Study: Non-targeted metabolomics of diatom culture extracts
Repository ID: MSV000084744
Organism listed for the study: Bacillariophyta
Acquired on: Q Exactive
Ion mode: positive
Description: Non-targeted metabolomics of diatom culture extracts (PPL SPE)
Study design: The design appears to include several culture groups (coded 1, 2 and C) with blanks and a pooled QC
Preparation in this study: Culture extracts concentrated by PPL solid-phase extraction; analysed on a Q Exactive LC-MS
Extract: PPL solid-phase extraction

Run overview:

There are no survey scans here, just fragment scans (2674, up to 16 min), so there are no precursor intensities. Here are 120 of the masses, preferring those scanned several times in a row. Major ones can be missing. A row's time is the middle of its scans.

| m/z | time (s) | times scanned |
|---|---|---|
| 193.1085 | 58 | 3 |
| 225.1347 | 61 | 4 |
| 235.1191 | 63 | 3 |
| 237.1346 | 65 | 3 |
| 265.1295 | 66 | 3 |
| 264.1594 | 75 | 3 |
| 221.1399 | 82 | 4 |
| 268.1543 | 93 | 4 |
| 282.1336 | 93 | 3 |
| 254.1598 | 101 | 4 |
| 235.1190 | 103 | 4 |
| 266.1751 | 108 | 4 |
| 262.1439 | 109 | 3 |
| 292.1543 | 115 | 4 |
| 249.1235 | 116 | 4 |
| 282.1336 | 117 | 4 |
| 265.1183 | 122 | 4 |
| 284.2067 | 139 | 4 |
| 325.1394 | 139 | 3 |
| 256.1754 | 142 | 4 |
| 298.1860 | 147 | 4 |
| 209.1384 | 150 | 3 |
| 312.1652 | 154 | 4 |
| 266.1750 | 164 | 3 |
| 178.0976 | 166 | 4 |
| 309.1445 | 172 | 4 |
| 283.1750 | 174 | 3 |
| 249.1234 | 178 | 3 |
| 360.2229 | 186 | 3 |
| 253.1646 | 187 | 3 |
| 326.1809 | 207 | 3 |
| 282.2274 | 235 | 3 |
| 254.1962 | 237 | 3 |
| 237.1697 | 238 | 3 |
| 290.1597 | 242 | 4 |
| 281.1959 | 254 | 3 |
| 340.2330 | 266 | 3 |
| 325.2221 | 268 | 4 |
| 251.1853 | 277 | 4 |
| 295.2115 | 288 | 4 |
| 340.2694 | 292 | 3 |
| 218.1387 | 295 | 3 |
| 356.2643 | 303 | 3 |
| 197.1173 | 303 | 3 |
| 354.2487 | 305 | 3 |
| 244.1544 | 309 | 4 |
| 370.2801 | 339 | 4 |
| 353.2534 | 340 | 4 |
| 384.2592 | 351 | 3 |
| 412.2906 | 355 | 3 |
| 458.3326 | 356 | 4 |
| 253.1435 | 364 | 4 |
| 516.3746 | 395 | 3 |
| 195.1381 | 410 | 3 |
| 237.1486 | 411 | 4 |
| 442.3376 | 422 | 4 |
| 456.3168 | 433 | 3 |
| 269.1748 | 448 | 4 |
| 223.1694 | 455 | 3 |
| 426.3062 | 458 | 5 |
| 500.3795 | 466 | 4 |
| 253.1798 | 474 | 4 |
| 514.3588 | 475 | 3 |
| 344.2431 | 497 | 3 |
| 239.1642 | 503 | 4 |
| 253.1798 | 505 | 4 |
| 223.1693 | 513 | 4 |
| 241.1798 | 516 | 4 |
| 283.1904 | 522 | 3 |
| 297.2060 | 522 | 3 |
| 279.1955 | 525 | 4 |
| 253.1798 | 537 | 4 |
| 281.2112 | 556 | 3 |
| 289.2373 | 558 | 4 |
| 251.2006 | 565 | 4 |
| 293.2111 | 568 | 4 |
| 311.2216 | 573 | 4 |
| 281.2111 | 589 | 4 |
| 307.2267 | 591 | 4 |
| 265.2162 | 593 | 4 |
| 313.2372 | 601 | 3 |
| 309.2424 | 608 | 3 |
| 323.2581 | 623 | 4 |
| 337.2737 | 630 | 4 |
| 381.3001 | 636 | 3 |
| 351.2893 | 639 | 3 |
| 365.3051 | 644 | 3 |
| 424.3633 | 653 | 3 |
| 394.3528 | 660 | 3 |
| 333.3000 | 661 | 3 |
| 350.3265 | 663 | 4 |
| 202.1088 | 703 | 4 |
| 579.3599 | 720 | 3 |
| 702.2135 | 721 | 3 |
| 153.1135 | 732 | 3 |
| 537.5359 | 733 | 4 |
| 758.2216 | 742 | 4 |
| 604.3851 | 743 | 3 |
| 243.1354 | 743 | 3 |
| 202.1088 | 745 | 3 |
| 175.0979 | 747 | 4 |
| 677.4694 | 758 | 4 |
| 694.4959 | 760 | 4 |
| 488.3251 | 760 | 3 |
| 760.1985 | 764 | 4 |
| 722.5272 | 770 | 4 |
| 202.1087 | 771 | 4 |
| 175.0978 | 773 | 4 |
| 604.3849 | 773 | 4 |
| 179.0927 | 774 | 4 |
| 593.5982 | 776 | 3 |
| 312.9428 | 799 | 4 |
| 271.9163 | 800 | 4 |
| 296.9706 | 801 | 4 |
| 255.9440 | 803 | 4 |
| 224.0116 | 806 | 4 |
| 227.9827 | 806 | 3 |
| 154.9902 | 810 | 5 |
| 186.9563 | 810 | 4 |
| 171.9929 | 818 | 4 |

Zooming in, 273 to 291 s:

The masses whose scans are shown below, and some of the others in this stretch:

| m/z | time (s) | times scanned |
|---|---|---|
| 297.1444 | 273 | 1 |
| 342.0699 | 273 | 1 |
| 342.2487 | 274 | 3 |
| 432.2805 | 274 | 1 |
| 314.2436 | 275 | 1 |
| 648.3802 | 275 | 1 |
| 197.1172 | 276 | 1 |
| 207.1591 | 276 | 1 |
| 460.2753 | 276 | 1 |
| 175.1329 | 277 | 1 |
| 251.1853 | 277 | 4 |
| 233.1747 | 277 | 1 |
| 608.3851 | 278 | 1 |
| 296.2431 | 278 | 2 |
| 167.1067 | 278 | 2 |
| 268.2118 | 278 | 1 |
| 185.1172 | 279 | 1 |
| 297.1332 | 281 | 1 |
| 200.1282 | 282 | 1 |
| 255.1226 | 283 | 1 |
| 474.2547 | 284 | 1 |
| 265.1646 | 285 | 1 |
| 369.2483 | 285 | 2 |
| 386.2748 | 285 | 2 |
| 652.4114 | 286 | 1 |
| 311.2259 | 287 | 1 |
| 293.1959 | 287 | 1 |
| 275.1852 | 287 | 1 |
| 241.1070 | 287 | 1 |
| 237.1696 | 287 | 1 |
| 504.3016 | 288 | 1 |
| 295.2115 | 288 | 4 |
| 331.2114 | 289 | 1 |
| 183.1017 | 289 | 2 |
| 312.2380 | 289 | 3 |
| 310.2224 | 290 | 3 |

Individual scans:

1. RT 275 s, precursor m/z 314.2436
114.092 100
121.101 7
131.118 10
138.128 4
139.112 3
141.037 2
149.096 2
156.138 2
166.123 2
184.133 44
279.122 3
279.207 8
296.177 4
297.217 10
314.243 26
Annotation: Likely formula C16H31N3O3 ([M+H]+, ion C16H32N3O3+). (p = 0.84).
Assigned peaks:
  m/z 314.243 C16H32N3O3+ (precursor)
  m/z 184.133 C10H18NO2+ loss of C6H14N2O
  m/z 131.118 C6H15N2O+ loss of C10H17NO2
  m/z 114.092 C6H12NO+

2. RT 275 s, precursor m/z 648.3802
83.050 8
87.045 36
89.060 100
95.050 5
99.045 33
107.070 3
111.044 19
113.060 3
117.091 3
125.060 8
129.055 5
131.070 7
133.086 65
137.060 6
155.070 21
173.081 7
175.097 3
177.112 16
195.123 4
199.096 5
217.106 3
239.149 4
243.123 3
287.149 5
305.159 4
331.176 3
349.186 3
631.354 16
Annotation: Likely formula C28H54O15 ([M+NH4]+, ion C28H58NO15+). (p = 0.97).
Structure candidates for C28H54O15 [M+NH4]+, most likely first:
  14% OCCOCCOCCOCCOCCOCCOC1COC2C(OCCOCCOCCOCCOCCO)COC12 (in silico)
  86% something else
Assigned peaks:
  m/z 631.354 C28H55O15+ loss of NH3
  m/z 199.096 C10H15O4+
  m/z 177.112 C8H17O4+
  m/z 173.081 C8H13O4+
  m/z 155.070 C8H11O3+
  m/z 137.060 C8H9O2+
  m/z 133.086 C6H13O3+
  m/z 131.070 C6H11O3+
  m/z 129.055 C6H9O3+
  m/z 125.060 C7H9O2+
  m/z 111.044 C6H7O2+
  m/z 99.045 C5H7O2+
  m/z 95.050 C6H7O+
  m/z 89.060 C4H9O2+
  m/z 87.045 C4H7O2+
  m/z 83.050 C5H7O+

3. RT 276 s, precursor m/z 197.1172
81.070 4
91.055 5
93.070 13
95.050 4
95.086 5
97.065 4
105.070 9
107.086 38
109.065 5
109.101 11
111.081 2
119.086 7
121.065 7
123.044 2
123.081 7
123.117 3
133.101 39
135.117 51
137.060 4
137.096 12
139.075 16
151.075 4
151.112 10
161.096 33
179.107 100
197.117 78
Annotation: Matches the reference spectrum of Loliolide. Formula C11H16O3, ion [M+H]+, structure CC1(C)CC(O)CC2(C)OC(=O)C=C12.
Assigned peaks:
  m/z 197.117 C11H17O3+ (precursor)
  m/z 179.107 C11H15O2+ loss of H2O
  m/z 161.096 C11H13O+ loss of 2 H2O
  m/z 151.112 C10H15O+ loss of CH2O2
  m/z 151.075 C9H11O2+ loss of C2H6O
  m/z 137.096 C9H13O+ loss of C2H4O2
  m/z 137.060 C8H9O2+ loss of C3H8O
  m/z 135.117 C10H15+ loss of CH2O3
  m/z 133.101 C10H13+ loss of CH2O2 + H2O
  m/z 123.117 C9H15+ loss of C2H2O3
  m/z 123.044 C7H7O2+ loss of C4H10O
  m/z 121.065 C8H9O+ loss of C3H8O2
  m/z 119.086 C9H11+ loss of C2H6O3
  m/z 109.101 C8H13+ loss of C3H4O3
  m/z 109.065 C7H9O+ loss of C4H8O2
  m/z 107.086 C8H11+ loss of C3H6O3
  m/z 105.070 C8H9+ loss of C3H8O3
  m/z 95.086 C7H11+ loss of C4H6O3
  m/z 95.050 C6H7O+ loss of C5H10O2
  m/z 93.070 C7H9+ loss of C4H8O3
  m/z 91.055 C7H7+ loss of C4H10O3
  m/z 81.070 C6H9+ loss of C5H8O3

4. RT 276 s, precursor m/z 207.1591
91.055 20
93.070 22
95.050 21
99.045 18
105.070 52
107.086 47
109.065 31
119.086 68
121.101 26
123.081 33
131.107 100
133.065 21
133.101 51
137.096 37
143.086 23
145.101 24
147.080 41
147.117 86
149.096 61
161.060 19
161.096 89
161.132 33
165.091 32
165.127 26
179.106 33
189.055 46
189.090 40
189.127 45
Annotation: Likely formula C10H22O4 ([M+H]+, ion C10H23O4+).

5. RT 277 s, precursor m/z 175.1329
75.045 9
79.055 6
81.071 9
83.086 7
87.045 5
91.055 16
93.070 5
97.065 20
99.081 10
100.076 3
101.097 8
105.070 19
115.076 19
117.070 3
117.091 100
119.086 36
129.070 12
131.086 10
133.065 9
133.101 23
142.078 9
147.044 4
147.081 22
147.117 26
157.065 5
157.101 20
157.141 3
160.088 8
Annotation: Likely formula C9H18O3 ([M+H]+, ion C9H19O3+). (p = 0.85).
Assigned peaks:
  m/z 117.091 C6H13O2+ loss of C3H6O
  m/z 115.076 C6H11O2+ loss of C3H8O
  m/z 105.070 C8H9+
  m/z 101.097 C6H13O+ loss of C3H6O2
  m/z 99.081 C6H11O+ loss of C3H8O2
  m/z 97.065 C6H9O+
  m/z 93.070 C7H9+
  m/z 91.055 C7H7+
  m/z 87.045 C4H7O2+ loss of C5H12O
  m/z 83.086 C6H11+ loss of C3H8O3
  m/z 81.071 C6H9+
  m/z 79.055 C6H7+
  m/z 75.045 C3H7O2+ loss of C6H12O

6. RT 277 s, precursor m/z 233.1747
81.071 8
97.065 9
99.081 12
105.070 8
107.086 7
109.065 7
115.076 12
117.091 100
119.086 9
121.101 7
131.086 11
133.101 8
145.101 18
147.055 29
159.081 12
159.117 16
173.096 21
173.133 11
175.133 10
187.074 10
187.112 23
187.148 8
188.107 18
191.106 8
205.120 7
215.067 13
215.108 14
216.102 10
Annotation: Composition C12H25O4+; not identified further. This ion alone may not settle the call.

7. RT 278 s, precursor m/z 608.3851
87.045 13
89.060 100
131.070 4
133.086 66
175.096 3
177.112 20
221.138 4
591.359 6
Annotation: Level 3: C26H54O14 | [M+NH4]+ | HO-PEG13-OH or isomer | OCCOCCOCCOCCOCCOCCOCCOCCOCCOCCOCCOCCOCCO.
Assigned peaks:
  m/z 221.138 C10H21O5+
  m/z 177.112 C8H17O4+
  m/z 133.086 C6H13O3+
  m/z 89.060 C4H9O2+
  m/z 87.045 C4H7O2+

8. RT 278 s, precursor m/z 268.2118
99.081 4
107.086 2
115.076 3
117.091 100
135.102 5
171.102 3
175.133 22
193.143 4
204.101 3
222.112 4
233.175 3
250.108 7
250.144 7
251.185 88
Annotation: Likely formula C12H26O5 ([M+NH4]+, ion C12H30NO5+). (p = 0.97). Likely class: Organooxygen compounds.
Structure candidates for C12H26O5 [M+NH4]+, most likely first:
  22% 3-[3-[3-(3-hydroxypropoxy)propoxy]propoxy]propan-1-ol, OCCCOCCCOCCCOCCCO
  10% CC(O)COCC(C)OC(C)COCC(C)O
  3% CC(O)COC(C)COCC(C)OCC(C)O
  65% something else
Assigned peaks:
  m/z 251.185 C12H27O5+ loss of NH3
  m/z 193.143 C9H21O4+ loss of C3H9NO
  m/z 175.133 C9H19O3+
  m/z 135.102 C6H15O3+ loss of C6H15NO2
  m/z 117.091 C6H13O2+
  m/z 99.081 C6H11O+

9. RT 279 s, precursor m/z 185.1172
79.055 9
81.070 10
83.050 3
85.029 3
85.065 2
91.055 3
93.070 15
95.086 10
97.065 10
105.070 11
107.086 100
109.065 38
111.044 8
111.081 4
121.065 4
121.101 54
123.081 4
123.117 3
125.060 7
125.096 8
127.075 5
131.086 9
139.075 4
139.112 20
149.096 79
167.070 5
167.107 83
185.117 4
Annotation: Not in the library, but it fragments like Loliolide (CC1(C)CC(O)CC2(C)OC(=O)C=C12) offset by -12.0000 = -C. That gives C10H16O3 ([M+H]+). The scaffold is a hypothesis.
Assigned peaks:
  m/z 185.117 C10H17O3+ (precursor)
  m/z 167.107 C10H15O2+ loss of H2O
  m/z 149.096 C10H13O+ loss of 2 H2O
  m/z 139.112 C9H15O+ loss of CH2O2
  m/z 139.075 C8H11O2+ loss of C2H6O
  m/z 131.086 C10H11+ loss of 3 H2O
  m/z 125.096 C8H13O+ loss of C2H4O2
  m/z 125.060 C7H9O2+ loss of C3H8O
  m/z 123.117 C9H15+ loss of CH2O3
  m/z 121.065 C8H9O+
  m/z 111.081 C7H11O+ loss of C3H6O2
  m/z 111.044 C6H7O2+ loss of C4H10O
  m/z 109.065 C7H9O+ loss of C3H8O2
  m/z 107.086 C8H11+ loss of C2H6O3
  m/z 105.070 C8H9+
  m/z 97.065 C6H9O+ loss of C4H8O2
  m/z 95.086 C7H11+ loss of C3H6O3
  m/z 93.070 C7H9+ loss of C3H8O3
  m/z 91.055 C7H7+
  m/z 83.050 C5H7O+ loss of C5H10O2
  m/z 81.070 C6H9+ loss of C4H8O3
  m/z 79.055 C6H7+ loss of C4H10O3

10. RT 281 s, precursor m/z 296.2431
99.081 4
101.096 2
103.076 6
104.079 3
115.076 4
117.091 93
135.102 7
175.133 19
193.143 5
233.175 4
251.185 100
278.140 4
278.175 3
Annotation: Tentatively CCOCC(C)OCC(C)OCC(C)OCC(C)O (C14H30O5, [M+NH4]+). (p = 0.62). Likely class: Organooxygen compounds.
Structure candidates for C14H30O5 [M+NH4]+, most likely first:
  62% CCOCC(C)OCC(C)OCC(C)OCC(C)O
  6% 2-[2-[2-(2-ethoxypropoxy)propoxy]propoxy]propan-1-ol, CCOC(C)COC(C)COC(C)COC(C)CO
  32% something else
Assigned peaks:
  m/z 251.185 C12H27O5+ loss of C2H7N
  m/z 233.175 C12H25O4+
  m/z 193.143 C9H21O4+ loss of C5H13NO
  m/z 135.102 C6H15O3+ loss of C8H19NO2
  m/z 117.091 C6H13O2+
  m/z 115.076 C6H11O2+
  m/z 103.076 C5H11O2+
  m/z 99.081 C6H11O+

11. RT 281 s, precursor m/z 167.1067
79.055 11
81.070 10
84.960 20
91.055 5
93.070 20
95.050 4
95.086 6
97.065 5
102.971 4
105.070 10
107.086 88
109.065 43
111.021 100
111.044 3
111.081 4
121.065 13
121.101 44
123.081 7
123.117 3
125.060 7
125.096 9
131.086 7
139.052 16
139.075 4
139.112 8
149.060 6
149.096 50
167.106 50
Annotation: Elutes with scan 9, and the two masses fit one molecule, C10H16O3, as [M+H]+ there and [M+H-H2O]+ here. So this ion is probably C10H15O2+.
Assigned peaks:
  m/z 167.106 C10H15O2+ (precursor)
  m/z 149.096 C10H13O+ loss of H2O
  m/z 139.112 C9H15O+ loss of CO
  m/z 139.075 C8H11O2+ loss of C2H4
  m/z 131.086 C10H11+ loss of 2 H2O
  m/z 125.096 C8H13O+ loss of C2H2O
  m/z 125.060 C7H9O2+ loss of C3H6
  m/z 121.065 C8H9O+ loss of C2H6O
  m/z 111.081 C7H11O+ loss of C3H4O
  m/z 109.065 C7H9O+ loss of C3H6O
  m/z 107.086 C8H11+ loss of C2H4O2
  m/z 105.070 C8H9+ loss of C2H6O2
  m/z 97.065 C6H9O+ loss of C4H6O
  m/z 95.086 C7H11+ loss of C3H4O2
  m/z 95.050 C6H7O+ loss of C4H8O
  m/z 93.070 C7H9+ loss of C3H6O2
  m/z 91.055 C7H7+ loss of C3H8O2
  m/z 81.070 C6H9+ loss of C4H6O2
  m/z 79.055 C6H7+ loss of C4H8O2

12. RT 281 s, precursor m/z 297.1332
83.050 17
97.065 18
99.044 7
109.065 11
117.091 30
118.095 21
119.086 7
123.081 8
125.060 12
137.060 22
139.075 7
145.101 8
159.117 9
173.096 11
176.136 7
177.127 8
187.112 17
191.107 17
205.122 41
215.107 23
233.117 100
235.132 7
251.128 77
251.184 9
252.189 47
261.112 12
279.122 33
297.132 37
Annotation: Likely formula C15H20O6 ([M+H]+, ion C15H21O6+). (p = 0.96).
Assigned peaks:
  m/z 297.132 C15H21O6+ (precursor)
  m/z 251.128 C14H19O4+ loss of CH2O2
  m/z 233.117 C14H17O3+ loss of CH2O2 + H2O
  m/z 215.107 C14H15O2+
  m/z 205.122 C13H17O2+ loss of C2H4O4
  m/z 191.107 C12H15O2+ loss of C3H6O4
  m/z 187.112 C13H15O+ loss of C2H6O5
  m/z 177.127 C12H17O+ loss of C3H4O5
  m/z 173.096 C12H13O+ loss of C3H8O5
  m/z 159.117 C12H15+ loss of C3H6O6
  m/z 145.101 C11H13+ loss of C4H8O6
  m/z 139.075 C8H11O2+ loss of C7H10O4
  m/z 137.060 C8H9O2+ loss of C7H12O4
  m/z 125.060 C7H9O2+ loss of C8H12O4
  m/z 119.086 C9H11+ loss of C6H10O6
  m/z 117.091 C6H13O2+ loss of C9H8O4
  m/z 109.065 C7H9O+ loss of C8H12O5
  m/z 99.044 C5H7O2+ loss of C10H14O4
  m/z 97.065 C6H9O+
  m/z 83.050 C5H7O+

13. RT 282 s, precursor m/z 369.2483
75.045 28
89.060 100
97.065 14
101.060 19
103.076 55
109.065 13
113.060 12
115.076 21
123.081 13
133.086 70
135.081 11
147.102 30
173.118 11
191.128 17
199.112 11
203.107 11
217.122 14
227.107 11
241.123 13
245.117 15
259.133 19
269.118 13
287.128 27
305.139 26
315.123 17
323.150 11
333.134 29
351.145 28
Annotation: Likely formula C17H36O8 ([M+H]+, ion C17H37O8+). (p = 0.95). Likely class: Organooxygen compounds.
Assigned peaks:
  m/z 199.112 C14H15O+
  m/z 191.128 C9H19O4+ loss of C8H18O4
  m/z 173.118 C9H17O3+
  m/z 147.102 C7H15O3+
  m/z 135.081 C9H11O+
  m/z 133.086 C6H13O3+
  m/z 115.076 C6H11O2+
  m/z 113.060 C6H9O2+
  m/z 109.065 C7H9O+
  m/z 103.076 C5H11O2+
  m/z 101.060 C5H9O2+
  m/z 97.065 C6H9O+
  m/z 89.060 C4H9O2+
  m/z 75.045 C3H7O2+

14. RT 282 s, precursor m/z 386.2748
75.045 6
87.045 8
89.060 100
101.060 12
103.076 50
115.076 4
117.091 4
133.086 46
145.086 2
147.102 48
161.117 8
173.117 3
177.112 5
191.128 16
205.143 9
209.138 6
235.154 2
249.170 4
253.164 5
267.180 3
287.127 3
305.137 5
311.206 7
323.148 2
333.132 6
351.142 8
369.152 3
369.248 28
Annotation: Elutes with scan 13, and the two masses fit one molecule, C17H36O8, as [M+H]+ there and [M+NH4]+ here. That would make the ion C17H40NO8+.
Assigned peaks:
  m/z 253.164 C11H25O6+ loss of C6H15NO2
  m/z 209.138 C9H21O5+ loss of C8H19NO3
  m/z 205.143 C10H21O4+
  m/z 191.128 C9H19O4+
  m/z 177.112 C8H17O4+
  m/z 161.117 C8H17O3+
  m/z 147.102 C7H15O3+
  m/z 133.086 C6H13O3+
  m/z 103.076 C5H11O2+
  m/z 101.060 C5H9O2+
  m/z 89.060 C4H9O2+
  m/z 87.045 C4H7O2+
  m/z 75.045 C3H7O2+

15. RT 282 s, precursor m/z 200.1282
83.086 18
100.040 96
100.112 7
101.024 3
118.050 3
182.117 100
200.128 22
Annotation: Likely 4-(cyclohexylamino)-4-oxobutanoic acid, O=C(O)CCC(=O)NC1CCCCC1 (C10H17NO3, [M+H]+). (p = 0.72). Likely class: Fatty Acyls.
Structure candidates for C10H17NO3 [M+H]+, most likely first:
  72% 4-(cyclohexylamino)-4-oxobutanoic acid, O=C(O)CCC(=O)NC1CCCCC1
  28% something else
Assigned peaks:
  m/z 200.128 C10H18NO3+ (precursor)
  m/z 182.117 C10H16NO2+ loss of H2O
  m/z 100.112 C6H14N+ (piece *NC1CCCCC1)
  m/z 100.040 C4H6NO2+ loss of C6H12O
  m/z 83.086 C6H11+ (piece *C1CCCCC1)

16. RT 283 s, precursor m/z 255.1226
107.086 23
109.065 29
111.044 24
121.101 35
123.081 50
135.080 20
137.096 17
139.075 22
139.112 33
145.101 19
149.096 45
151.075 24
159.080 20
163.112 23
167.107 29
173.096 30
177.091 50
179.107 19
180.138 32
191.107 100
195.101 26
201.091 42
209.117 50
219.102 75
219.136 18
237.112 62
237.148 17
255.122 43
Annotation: Likely formula C13H18O5 ([M+H]+, ion C13H19O5+). (p = 0.82).
Structure candidates for C13H18O5 [M+H]+, most likely first:
  18% CC12CCC3CCCC4CC(=O)OC(O1)C34OO2
  3% CC(=O)C(CC(=O)O)C1=C(O)CC(C)(C)CC1=O
  79% something else
Assigned peaks:
  m/z 255.122 C13H19O5+ (precursor)
  m/z 237.112 C13H17O4+ loss of H2O
  m/z 219.102 C13H15O3+ loss of 2 H2O
  m/z 209.117 C12H17O3+ loss of CH2O2
  m/z 201.091 C13H13O2+ loss of 3 H2O
  m/z 195.101 C11H15O3+ loss of C2H4O2
  m/z 191.107 C12H15O2+ loss of CH2O2 + H2O
  m/z 179.107 C11H15O2+ loss of C2H4O3
  m/z 177.091 C11H13O2+ loss of C2H6O3
  m/z 173.096 C12H13O+
  m/z 167.107 C10H15O2+ loss of C3H4O3
  m/z 163.112 C11H15O+ loss of C2H4O4
  m/z 159.080 C11H11O+
  m/z 151.075 C9H11O2+ loss of C4H8O3
  m/z 149.096 C10H13O+ loss of C3H6O4
  m/z 145.101 C11H13+ loss of C2H6O5
  m/z 139.112 C9H15O+ loss of C4H4O4
  m/z 139.075 C8H11O2+ loss of C5H8O3
  m/z 137.096 C9H13O+ loss of C4H6O4
  m/z 135.080 C9H11O+ loss of C4H8O4
  m/z 111.044 C6H7O2+ loss of C7H12O3
  m/z 109.065 C7H9O+ loss of C6H10O4
  m/z 107.086 C8H11+ loss of C5H8O5

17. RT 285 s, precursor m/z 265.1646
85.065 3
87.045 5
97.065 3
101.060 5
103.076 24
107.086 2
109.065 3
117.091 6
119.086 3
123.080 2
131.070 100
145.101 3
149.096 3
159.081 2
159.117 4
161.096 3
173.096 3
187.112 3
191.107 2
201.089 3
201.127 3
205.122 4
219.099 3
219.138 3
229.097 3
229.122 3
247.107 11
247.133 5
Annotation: Likely formula C12H24O6 ([M+H]+, ion C12H25O6+). (p = 0.74).
Structure candidates for C12H24O6 [M+H]+, most likely first:
  19% 18-Crown-6, C1COCCOCCOCCOCCOCCO1
  4% CC(O)COC(C)COC(C)COC(C)C(=O)O (in silico)
  3% 2-[2-(2-hydroxypropoxy)propoxy]propyl 2-hydroxypropanoate, CC(O)COC(C)COC(C)COC(=O)C(C)O
  74% something else
Assigned peaks:
  m/z 131.070 C6H11O3+ loss of C6H14O3
  m/z 117.091 C6H13O2+ loss of C6H12O4
  m/z 103.076 C5H11O2+ loss of C7H14O4
  m/z 101.060 C5H9O2+ loss of C7H16O4
  m/z 87.045 C4H7O2+ loss of C8H18O4

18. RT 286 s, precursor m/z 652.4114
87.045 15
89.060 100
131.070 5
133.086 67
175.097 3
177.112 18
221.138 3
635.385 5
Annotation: Tentative: HO-PEG14-OH (C28H58O15, [M+NH4]+), OCCOCCOCCOCCOCCOCCOCCOCCOCCOCCOCCOCCOCCOCCO, or a close isomer.
Assigned peaks:
  m/z 635.385 C28H59O15+ loss of NH3
  m/z 221.138 C10H21O5+
  m/z 177.112 C8H17O4+
  m/z 175.097 C8H15O4+
  m/z 133.086 C6H13O3+
  m/z 131.070 C6H11O3+
  m/z 89.060 C4H9O2+
  m/z 87.045 C4H7O2+

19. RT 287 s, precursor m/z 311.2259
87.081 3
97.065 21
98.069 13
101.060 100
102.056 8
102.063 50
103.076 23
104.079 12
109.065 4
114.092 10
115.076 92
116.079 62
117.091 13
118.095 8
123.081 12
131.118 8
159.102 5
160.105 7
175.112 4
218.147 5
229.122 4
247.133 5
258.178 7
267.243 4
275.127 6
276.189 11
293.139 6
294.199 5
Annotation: Ion formula probably C14H32NO6+. What was isolated is the M+1 isotope of that ion. (p = 0.61)

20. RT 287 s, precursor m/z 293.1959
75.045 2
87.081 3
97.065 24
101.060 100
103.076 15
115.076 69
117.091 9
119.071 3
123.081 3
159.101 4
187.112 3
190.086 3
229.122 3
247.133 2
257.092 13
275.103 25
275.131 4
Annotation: Likely formula C14H28O6 ([M+H]+, ion C14H29O6+). (p = 0.85).
Assigned peaks:
  m/z 117.091 C6H13O2+ loss of C8H16O4
  m/z 115.076 C6H11O2+ loss of C8H18O4
  m/z 103.076 C5H11O2+ loss of C9H18O4
  m/z 101.060 C5H9O2+ loss of C9H20O4
  m/z 97.065 C6H9O+

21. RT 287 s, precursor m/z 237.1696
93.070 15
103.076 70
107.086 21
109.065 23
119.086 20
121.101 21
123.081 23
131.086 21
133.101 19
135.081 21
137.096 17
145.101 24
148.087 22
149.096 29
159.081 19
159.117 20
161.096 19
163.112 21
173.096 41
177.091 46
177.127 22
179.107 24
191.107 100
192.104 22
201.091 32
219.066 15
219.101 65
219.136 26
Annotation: Ion formula probably C11H25O5+. The call may need more than this one scan.

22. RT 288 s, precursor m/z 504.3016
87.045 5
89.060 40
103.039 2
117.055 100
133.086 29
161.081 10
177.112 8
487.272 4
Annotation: Likely COC(=O)COCCOCCOCCOCCOCCOCCOCCOCCOCCO (C21H42O12, [M+NH4]+). (p = 0.78).
Structure candidates for C21H42O12 [M+NH4]+, most likely first:
  78% COC(=O)COCCOCCOCCOCCOCCOCCOCCOCCOCCO
  22% something else
Assigned peaks:
  m/z 177.112 C8H17O4+ (piece *CCOCCOCCOCCO)
  m/z 161.081 C7H13O4+
  m/z 133.086 C6H13O3+ (piece *CCOCCOCCO)
  m/z 117.055 C5H9O3+
  m/z 89.060 C4H9O2+ (piece *CCOCCO)
  m/z 87.045 C4H7O2+

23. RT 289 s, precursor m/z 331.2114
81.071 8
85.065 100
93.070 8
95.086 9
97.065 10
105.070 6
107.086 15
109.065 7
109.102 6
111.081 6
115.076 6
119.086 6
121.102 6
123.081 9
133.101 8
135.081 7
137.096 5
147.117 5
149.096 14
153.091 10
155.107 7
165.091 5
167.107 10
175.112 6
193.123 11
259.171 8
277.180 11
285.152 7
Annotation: Ion formula probably C17H31O6+. (p = 0.65).
Assigned peaks:
  m/z 259.171 C17H23O2+
  m/z 175.112 C12H15O+
  m/z 167.107 C10H15O2+ loss of C7H16O4
  m/z 165.091 C10H13O2+
  m/z 155.107 C9H15O2+ loss of C8H16O4
  m/z 153.091 C9H13O2+ loss of C8H18O4
  m/z 149.096 C10H13O+
  m/z 147.117 C11H15+
  m/z 137.096 C9H13O+ loss of C8H18O5
  m/z 135.081 C9H11O+
  m/z 133.101 C10H13+
  m/z 119.086 C9H11+
  m/z 115.076 C6H11O2+
  m/z 111.081 C7H11O+
  m/z 109.102 C8H13+
  m/z 109.065 C7H9O+
  m/z 107.086 C8H11+
  m/z 105.070 C8H9+
  m/z 97.065 C6H9O+
  m/z 95.086 C7H11+
  m/z 93.070 C7H9+
  m/z 85.065 C5H9O+
  m/z 81.071 C6H9+

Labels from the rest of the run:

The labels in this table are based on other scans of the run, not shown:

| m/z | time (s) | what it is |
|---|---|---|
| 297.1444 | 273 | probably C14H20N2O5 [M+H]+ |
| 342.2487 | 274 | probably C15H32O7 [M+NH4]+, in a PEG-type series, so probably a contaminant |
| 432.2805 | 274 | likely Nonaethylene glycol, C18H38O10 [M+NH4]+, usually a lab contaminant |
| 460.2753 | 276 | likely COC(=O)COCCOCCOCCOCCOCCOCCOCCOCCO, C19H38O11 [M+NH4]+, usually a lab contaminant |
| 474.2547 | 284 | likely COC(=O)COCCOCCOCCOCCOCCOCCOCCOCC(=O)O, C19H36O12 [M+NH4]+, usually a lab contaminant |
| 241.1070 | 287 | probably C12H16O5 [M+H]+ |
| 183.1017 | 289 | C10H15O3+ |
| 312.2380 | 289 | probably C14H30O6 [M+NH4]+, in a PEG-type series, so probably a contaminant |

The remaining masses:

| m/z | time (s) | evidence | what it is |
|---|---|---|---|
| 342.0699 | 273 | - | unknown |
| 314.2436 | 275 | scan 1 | probably C16H31N3O3 [M+H]+ |
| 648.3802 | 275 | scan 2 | probably C28H54O15 [M+NH4]+ |
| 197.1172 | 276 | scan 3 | putatively Loliolide, C11H16O3 [M+H]+ |
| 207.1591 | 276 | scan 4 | probably C10H22O4 [M+H]+, in a PEG-type series, so probably a contaminant |
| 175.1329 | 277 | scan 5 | probably C9H18O3 [M+H]+ |
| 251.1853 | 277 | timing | probably [M+H]+ of the molecule that gives 268.2118 (C12H26O5), in a PEG-type series, so probably a contaminant |
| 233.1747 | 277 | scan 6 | probably C12H25O4+ |
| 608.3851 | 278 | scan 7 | tentatively HO-PEG13-OH or an isomer, C26H54O14 [M+NH4]+, usually a lab contaminant |
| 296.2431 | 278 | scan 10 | tentatively CCOCC(C)OCC(C)OCC(C)OCC(C)O, C14H30O5 [M+NH4]+, usually a lab contaminant |
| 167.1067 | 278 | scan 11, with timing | probably [M+H-H2O]+ of the molecule that gives 185.1172 (C10H16O3) |
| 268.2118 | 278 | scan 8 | probably C12H26O5 [M+NH4]+, in a PEG-type series, so probably a contaminant |
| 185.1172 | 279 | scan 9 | probably C10H16O3 [M+H]+ |
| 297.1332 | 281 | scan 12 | probably C15H20O6 [M+H]+ |
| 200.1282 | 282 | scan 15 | likely 4-(cyclohexylamino)-4-oxobutanoic acid, C10H17NO3 [M+H]+ |
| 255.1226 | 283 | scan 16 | probably C13H18O5 [M+H]+ |
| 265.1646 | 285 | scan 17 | probably C12H24O6 [M+H]+ |
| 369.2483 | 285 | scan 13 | probably C17H36O8 [M+H]+, in a PEG-type series, so probably a contaminant |
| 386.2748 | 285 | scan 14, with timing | probably [M+NH4]+ of the molecule that gives 369.2483 (C17H36O8), in a PEG-type series, so probably a contaminant |
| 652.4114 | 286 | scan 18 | tentatively HO-PEG14-OH or an isomer, C28H58O15 [M+NH4]+, usually a lab contaminant |
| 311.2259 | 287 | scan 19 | perhaps an isotope peak of C14H32NO6+ |
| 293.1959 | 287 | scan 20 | probably C14H28O6 [M+H]+ |
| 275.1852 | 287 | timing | probably [M+H-H2O]+ of the molecule that gives 293.1959 (C14H28O6) |
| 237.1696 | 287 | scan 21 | tentatively C11H25O5+ |
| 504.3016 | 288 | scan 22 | likely COC(=O)COCCOCCOCCOCCOCCOCCOCCOCCOCCO, C21H42O12 [M+NH4]+, usually a lab contaminant |
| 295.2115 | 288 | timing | probably [M+H]+ of the molecule that gives 312.2380 (C14H30O6), in a PEG-type series, so probably a contaminant |
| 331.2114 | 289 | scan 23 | tentatively C17H31O6+ |
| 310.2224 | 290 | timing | probably [M+NH4]+ of the molecule that gives 293.1959 (C14H28O6) |

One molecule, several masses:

- At 278 s, 2 masses probably come from one molecule, C12H26O5, in a PEG-type series, so probably a contaminant: 268.2118 [M+NH4]+ and 251.1853 [M+H]+.
- At 279 s, 2 masses probably come from one molecule, C10H16O3: 185.1172 [M+H]+ and 167.1067 [M+H-H2O]+.
- At 285 s, 2 masses probably come from one molecule, C17H36O8, in a PEG-type series, so probably a contaminant: 369.2483 [M+H]+ and 386.2748 [M+NH4]+.
- At 287 s, 3 masses probably come from one molecule, C14H28O6: 293.1959 [M+H]+, 310.2224 [M+NH4]+ and 275.1852 [M+H-H2O]+.
- At 289 s, 2 masses probably come from one molecule, C14H30O6, in a PEG-type series, so probably a contaminant: 312.2380 [M+NH4]+ and 295.2115 [M+H]+.